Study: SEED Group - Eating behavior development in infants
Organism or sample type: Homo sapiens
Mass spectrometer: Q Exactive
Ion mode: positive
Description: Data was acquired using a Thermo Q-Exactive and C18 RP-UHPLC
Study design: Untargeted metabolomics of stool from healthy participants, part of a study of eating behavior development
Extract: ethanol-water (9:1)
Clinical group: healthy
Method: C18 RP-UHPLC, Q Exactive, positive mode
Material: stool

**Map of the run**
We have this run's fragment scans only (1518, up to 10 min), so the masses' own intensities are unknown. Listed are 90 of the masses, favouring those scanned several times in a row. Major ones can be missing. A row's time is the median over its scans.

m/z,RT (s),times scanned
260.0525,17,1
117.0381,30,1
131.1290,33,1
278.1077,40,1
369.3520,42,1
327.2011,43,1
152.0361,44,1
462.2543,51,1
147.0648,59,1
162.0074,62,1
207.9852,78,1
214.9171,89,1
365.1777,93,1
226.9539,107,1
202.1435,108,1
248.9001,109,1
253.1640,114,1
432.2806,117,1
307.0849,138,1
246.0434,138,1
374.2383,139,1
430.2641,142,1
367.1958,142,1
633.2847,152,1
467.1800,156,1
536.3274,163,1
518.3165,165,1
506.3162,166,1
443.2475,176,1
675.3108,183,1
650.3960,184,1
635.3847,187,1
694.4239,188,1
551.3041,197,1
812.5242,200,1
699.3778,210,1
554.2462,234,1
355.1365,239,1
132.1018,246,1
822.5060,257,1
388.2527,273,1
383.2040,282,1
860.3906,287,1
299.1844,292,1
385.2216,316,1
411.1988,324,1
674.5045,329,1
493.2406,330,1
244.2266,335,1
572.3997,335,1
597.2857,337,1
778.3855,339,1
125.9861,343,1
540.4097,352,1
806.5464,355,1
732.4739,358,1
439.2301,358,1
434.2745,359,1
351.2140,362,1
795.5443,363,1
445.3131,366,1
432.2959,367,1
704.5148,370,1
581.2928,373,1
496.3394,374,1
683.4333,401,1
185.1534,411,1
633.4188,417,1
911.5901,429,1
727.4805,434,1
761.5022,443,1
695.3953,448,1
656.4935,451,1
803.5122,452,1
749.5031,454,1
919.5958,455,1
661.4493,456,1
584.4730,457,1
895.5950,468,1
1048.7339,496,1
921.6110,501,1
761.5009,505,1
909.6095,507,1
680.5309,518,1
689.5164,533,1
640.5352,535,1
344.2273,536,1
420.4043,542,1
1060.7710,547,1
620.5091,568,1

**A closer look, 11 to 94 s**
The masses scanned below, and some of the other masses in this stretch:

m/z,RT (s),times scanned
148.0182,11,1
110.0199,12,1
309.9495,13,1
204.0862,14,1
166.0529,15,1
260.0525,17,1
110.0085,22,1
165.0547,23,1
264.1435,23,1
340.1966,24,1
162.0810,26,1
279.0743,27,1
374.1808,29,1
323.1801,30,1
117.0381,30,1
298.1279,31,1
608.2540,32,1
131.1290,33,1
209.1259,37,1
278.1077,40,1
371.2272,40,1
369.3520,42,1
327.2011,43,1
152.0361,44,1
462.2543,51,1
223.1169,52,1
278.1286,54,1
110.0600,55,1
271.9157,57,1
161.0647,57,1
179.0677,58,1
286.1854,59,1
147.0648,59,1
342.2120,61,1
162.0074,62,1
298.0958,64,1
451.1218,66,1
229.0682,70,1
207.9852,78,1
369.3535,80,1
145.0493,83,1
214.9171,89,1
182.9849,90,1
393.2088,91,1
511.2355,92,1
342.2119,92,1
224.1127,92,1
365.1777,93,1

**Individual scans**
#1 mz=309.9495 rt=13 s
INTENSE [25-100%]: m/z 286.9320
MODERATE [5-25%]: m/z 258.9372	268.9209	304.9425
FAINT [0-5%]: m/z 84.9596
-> Likely inorganic or metal-containing ion.

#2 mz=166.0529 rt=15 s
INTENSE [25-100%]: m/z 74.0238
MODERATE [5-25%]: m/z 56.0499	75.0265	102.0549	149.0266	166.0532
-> Putatively Methionine sulfoxide (C5H11NO3S, [M+H]+): CS(=O)CCC(N)C(=O)O.
Fragment ions: 56.0499 C3H6N+; 74.0238 C2H4NO2+ (loss of C3H8OS); 102.0549 C4H8NO2+ (piece *CCC(N)C(=O)O); 149.0266 C5H9O3S+ (loss of NH3); 166.0532 C5H12NO3S+ precursor

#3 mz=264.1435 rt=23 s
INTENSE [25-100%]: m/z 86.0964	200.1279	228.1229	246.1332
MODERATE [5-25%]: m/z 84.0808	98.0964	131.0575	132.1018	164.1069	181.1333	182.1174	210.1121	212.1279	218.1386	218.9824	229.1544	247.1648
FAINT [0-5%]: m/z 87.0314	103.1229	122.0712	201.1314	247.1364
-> Level 3: related to the [M+H]+ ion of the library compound, CC(C)(C)C(N)C(=O)OCC(=O)C(O)C(O)C(O)CO, with -CH2O (-30.0106 Da). So [M+H]+ of C11H21NO6. The link is tentative.
Fragment ions: 84.0808 C5H10N+; 86.0964 C5H12N+; 98.0964 C6H12N+; 132.1018 C6H14NO2+; 164.1069 C10H14NO+; 182.1174 C10H16NO2+; 200.1279 C10H18NO3+ (loss of CH2O2 + H2O); 210.1121 C11H16NO3+ (loss of 3 H2O); 218.1386 C10H20NO4+ (loss of CH2O2); 228.1229 C11H18NO4+ (loss of 2 H2O); 246.1332 C11H20NO5+ (loss of H2O)

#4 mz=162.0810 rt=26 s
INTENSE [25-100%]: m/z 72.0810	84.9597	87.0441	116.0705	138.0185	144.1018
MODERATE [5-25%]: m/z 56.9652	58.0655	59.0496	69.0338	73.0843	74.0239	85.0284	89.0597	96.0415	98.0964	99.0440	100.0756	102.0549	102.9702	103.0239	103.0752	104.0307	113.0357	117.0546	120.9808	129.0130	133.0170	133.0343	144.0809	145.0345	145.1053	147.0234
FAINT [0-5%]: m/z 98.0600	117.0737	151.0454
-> Low-mass fragments fit 100.0756 C5H10NO+, 98.0964 C6H12N+, 72.0810 C4H10N+, 58.0655 C3H8N+.

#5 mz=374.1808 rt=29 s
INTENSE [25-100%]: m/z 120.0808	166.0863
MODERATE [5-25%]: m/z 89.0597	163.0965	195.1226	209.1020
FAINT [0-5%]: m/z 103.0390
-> Tentative composition C17H28NO8+. Another ion of the same compound would help confirm this.
Fragment ions: 89.0597 C4H9O2+; 103.0390 C4H7O3+; 120.0808 C8H10N+; 163.0965 C7H15O4+; 166.0863 C9H12NO2+; 195.1226 C8H19O5+; 209.1020 C8H17O6+

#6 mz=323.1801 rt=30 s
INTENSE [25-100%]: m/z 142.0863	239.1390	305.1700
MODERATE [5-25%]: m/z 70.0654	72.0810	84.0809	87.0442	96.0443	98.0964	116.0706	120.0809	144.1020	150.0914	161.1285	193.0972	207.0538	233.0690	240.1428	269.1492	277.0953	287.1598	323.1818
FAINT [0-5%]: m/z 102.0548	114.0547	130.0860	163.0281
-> C13H27N2O7+; most likely C13H26N2O7 as [M+H]+. No structure assigned.
Fragment ions: 70.0654 C4H8N+; 72.0810 C4H10N+; 84.0809 C5H10N+; 87.0442 C4H7O2+; 96.0443 C5H6NO+; 98.0964 C6H12N+; 102.0548 C4H8NO2+; 114.0547 C5H8NO2+; 116.0706 C5H10NO2+; 120.0809 C8H10N+; 130.0860 C6H12NO2+; 142.0863 C7H12NO2+; 144.1020 C7H14NO2+; 150.0914 C9H12NO+; 161.1285 C7H17N2O2+; 193.0972 C10H13N2O2+; 239.1390 C12H19N2O3+; 269.1492 C13H21N2O4+ (loss of 3 H2O); 287.1598 C13H23N2O5+ (loss of 2 H2O); 305.1700 C13H25N2O6+ (loss of H2O); 323.1818 C13H27N2O7+ precursor

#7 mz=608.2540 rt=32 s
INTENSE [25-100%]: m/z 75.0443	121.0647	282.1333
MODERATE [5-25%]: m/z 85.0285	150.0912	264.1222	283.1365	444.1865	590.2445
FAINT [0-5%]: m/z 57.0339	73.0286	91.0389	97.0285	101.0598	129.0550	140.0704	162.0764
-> The ion is C26H42NO15+.
Fragment ions: 57.0339 C3H5O+; 73.0286 C3H5O2+; 75.0443 C3H7O2+; 85.0285 C4H5O2+; 91.0389 C3H7O3+; 97.0285 C5H5O2+; 101.0598 C5H9O2+; 121.0647 C8H9O+; 129.0550 C6H9O3+; 140.0704 C7H10NO2+; 150.0912 C9H12NO+; 162.0764 C6H12NO4+; 264.1222 C14H18NO4+; 282.1333 C14H20NO5+; 444.1865 C20H30NO10+; 590.2445 C26H40NO14+ (loss of H2O)

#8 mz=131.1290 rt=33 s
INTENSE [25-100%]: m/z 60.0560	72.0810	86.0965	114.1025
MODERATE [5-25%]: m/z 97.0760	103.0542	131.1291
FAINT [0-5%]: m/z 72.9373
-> C5H14N4, [M+H]+: Agmatine or an isomer (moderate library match). N=C(N)NCCCCN. Compound class: Organic nitrogen compounds > Organonitrogen compounds.
Fragment ions: 72.0810 C4H10N+ (loss of CH5N3); 114.1025 C5H12N3+ (loss of NH3); 131.1291 C5H15N4+ precursor

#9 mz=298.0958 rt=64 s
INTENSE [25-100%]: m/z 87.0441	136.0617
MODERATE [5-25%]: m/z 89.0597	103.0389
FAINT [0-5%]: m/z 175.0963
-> Formula C11H15N5O3S, ion [M+H]+. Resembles 5'-methylthioadenosine (CSCC1OC(n2cnc3c(N)ncnc32)C(O)C1O) but not peak for peak; possibly an isomer. (Nucleosides, nucleotides, and analogues > 5-deoxyribonucleosides).
Fragment ions: 136.0617 C5H6N5+

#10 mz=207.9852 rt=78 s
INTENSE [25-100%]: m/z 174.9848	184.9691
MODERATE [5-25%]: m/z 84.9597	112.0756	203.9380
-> Likely inorganic or metal-containing ion.

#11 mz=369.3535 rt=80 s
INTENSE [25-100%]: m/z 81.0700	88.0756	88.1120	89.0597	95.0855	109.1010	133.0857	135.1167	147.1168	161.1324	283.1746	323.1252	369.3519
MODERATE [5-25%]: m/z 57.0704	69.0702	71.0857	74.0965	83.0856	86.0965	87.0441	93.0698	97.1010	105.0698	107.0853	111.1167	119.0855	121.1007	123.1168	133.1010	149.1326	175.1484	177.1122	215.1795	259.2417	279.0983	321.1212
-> Low-mass fragments fit 161.1324 C12H17+, 149.1326 C11H17+, 147.1168 C11H15+, 135.1167 C10H15+, 123.1168 C9H15+, 121.1007 C9H13+, 119.0855 C9H11+, 111.1167 C8H15+, 109.1010 C8H13+, 107.0853 C8H11+, 105.0698 C8H9+, 97.1010 C7H13+, 95.0855 C7H11+, 93.0698 C7H9+, 89.0597 C4H9O2+, 88.1120 C5H14N+, 88.0756 C4H10NO+, 87.0441 C4H7O2+, 86.0965 C5H12N+, 83.0856 C6H11+, 81.0700 C6H9+, 74.0965 C4H12N+, 71.0857 C5H11+, 69.0702 C5H9+, 57.0704 C4H9+. Commonly read as 89.0597 (polyethylene glycol unit), 86.0965 (leucine or isoleucine immonium), though other structures fit.

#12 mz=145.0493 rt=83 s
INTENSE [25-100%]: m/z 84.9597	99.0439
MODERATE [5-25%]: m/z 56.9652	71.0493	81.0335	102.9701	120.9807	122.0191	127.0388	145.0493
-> Tentative composition C6H9O4+. Much of the strong signal is not assigned to this ion.

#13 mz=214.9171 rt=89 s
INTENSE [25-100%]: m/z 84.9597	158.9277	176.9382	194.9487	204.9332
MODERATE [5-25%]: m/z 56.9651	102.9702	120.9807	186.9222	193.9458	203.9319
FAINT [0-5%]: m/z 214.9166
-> Likely inorganic or metal-containing ion.

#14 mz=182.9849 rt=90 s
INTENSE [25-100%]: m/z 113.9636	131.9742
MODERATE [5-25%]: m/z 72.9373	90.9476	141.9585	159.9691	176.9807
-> Likely inorganic or metal-containing ion.

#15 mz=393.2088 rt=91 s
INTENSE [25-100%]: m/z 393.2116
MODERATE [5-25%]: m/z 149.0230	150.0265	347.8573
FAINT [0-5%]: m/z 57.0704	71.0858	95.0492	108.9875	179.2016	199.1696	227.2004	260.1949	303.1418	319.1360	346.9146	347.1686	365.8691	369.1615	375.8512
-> [M+Na]+ of C16H34O9, probably Octaethylene glycol, OCCOCCOCCOCCOCCOCCOCCOCCO. Class: Organooxygen compounds. Another ion of the same compound would help confirm this.
Fragment ions: 57.0704 C4H9+; 71.0858 C5H11+; 95.0492 C6H7O+; 149.0230 C8H5O3+; 199.1696 C12H23O2+; 227.2004 C14H27O2+; 303.1418 C12H24NaO7+ (loss of C4H10O2); 319.1360 C12H24NaO8+ (loss of C4H10O); 347.1686 C14H28NaO8+ (loss of C2H6O); 393.2116 C16H34NaO9+ precursor

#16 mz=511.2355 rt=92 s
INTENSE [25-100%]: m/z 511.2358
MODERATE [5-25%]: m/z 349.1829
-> Tentative composition C20H40NaO13+. Another ion of the same compound would help confirm this.
Fragment ions: 349.1829 C14H30NaO8+; 511.2358 C20H40NaO13+ precursor

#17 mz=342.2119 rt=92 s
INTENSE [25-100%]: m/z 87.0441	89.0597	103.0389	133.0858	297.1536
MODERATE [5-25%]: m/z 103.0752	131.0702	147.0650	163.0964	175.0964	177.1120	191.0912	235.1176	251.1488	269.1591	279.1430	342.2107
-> [M+NH4]+ of C14H28O8; a weak lead is CCOC(=O)COCCOCCOCCOCCOCCO or something close to it.
Fragment ions: 87.0441 C4H7O2+; 89.0597 C4H9O2+; 103.0389 C4H7O3+; 103.0752 C5H11O2+; 131.0702 C6H11O3+; 147.0650 C6H11O4+; 163.0964 C7H15O4+; 175.0964 C8H15O4+; 177.1120 C8H17O4+; 251.1488 C11H23O6+ (loss of C3H9NO2); 269.1591 C11H25O7+ (loss of C3H7NO); 279.1430 C12H23O7+; 297.1536 C12H25O8+ (loss of C2H7N); 342.2107 C14H32NO8+ precursor
Ranked candidates for C14H28O8 [M+NH4]+: CCOC(=O)COCCOCCOCCOCCOCCO, p=0.42; not listed, p=0.58

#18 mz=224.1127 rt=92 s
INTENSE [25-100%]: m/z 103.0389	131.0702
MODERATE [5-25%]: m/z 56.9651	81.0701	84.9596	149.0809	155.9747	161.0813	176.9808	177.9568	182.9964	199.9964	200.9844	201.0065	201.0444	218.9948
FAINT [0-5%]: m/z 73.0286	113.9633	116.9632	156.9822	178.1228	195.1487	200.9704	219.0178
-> C8H18NO6+; most likely C8H14O6 as [M+NH4]+. No structure assigned. Class: Carboxylic acids and derivatives.
Fragment ions: 73.0286 C3H5O2+; 81.0701 C6H9+; 103.0389 C4H7O3+; 131.0702 C6H11O3+ (loss of C2H7NO3); 149.0809 C6H13O4+ (loss of C2H5NO2); 161.0813 C7H13O4+ (loss of CH5NO2)

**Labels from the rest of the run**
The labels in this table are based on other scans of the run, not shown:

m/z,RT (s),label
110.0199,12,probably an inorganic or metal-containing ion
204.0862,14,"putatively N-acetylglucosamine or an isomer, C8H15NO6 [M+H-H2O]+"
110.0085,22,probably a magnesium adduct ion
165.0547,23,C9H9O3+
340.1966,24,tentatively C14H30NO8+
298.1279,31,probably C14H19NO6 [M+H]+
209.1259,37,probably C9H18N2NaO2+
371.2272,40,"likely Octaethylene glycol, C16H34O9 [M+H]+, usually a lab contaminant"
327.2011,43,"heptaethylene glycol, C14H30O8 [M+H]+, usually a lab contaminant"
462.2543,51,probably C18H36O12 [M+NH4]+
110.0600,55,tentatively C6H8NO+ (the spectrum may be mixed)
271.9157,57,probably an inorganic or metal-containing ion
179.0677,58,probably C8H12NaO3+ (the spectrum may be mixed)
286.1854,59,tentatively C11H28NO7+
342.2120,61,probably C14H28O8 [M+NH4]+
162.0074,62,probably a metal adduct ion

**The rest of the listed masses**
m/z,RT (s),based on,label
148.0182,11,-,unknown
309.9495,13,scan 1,probably an inorganic or metal-containing ion
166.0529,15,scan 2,"putatively Methionine sulfoxide, C5H11NO3S [M+H]+"
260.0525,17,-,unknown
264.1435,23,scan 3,probably C11H21NO6 [M+H]+
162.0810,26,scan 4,unknown
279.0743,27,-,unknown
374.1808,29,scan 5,tentatively C17H28NO8+
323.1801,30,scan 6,probably C13H26N2O7 [M+H]+
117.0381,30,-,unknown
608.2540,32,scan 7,C26H42NO15+
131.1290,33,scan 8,"tentatively Agmatine or an isomer, C5H14N4 [M+H]+"
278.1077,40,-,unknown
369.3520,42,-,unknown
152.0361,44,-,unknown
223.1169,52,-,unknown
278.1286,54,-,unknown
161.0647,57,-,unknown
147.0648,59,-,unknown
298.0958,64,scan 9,"tentatively 5'-methylthioadenosine or an isomer, C11H15N5O3S [M+H]+"
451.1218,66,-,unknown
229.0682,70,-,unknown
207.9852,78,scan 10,probably an inorganic or metal-containing ion
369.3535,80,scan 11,unknown
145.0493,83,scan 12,tentatively C6H9O4+ (the spectrum may be mixed)
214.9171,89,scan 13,probably an inorganic or metal-containing ion
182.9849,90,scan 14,probably an inorganic or metal-containing ion
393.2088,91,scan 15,"likely Octaethylene glycol, C16H34O9 [M+Na]+, usually a lab contaminant"
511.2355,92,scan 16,tentatively C20H40NaO13+
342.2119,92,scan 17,"tentatively CCOC(=O)COCCOCCOCCOCCOCCO or an isomer, C14H28O8 [M+NH4]+, usually a lab contaminant"
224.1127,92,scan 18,probably C8H14O6 [M+NH4]+
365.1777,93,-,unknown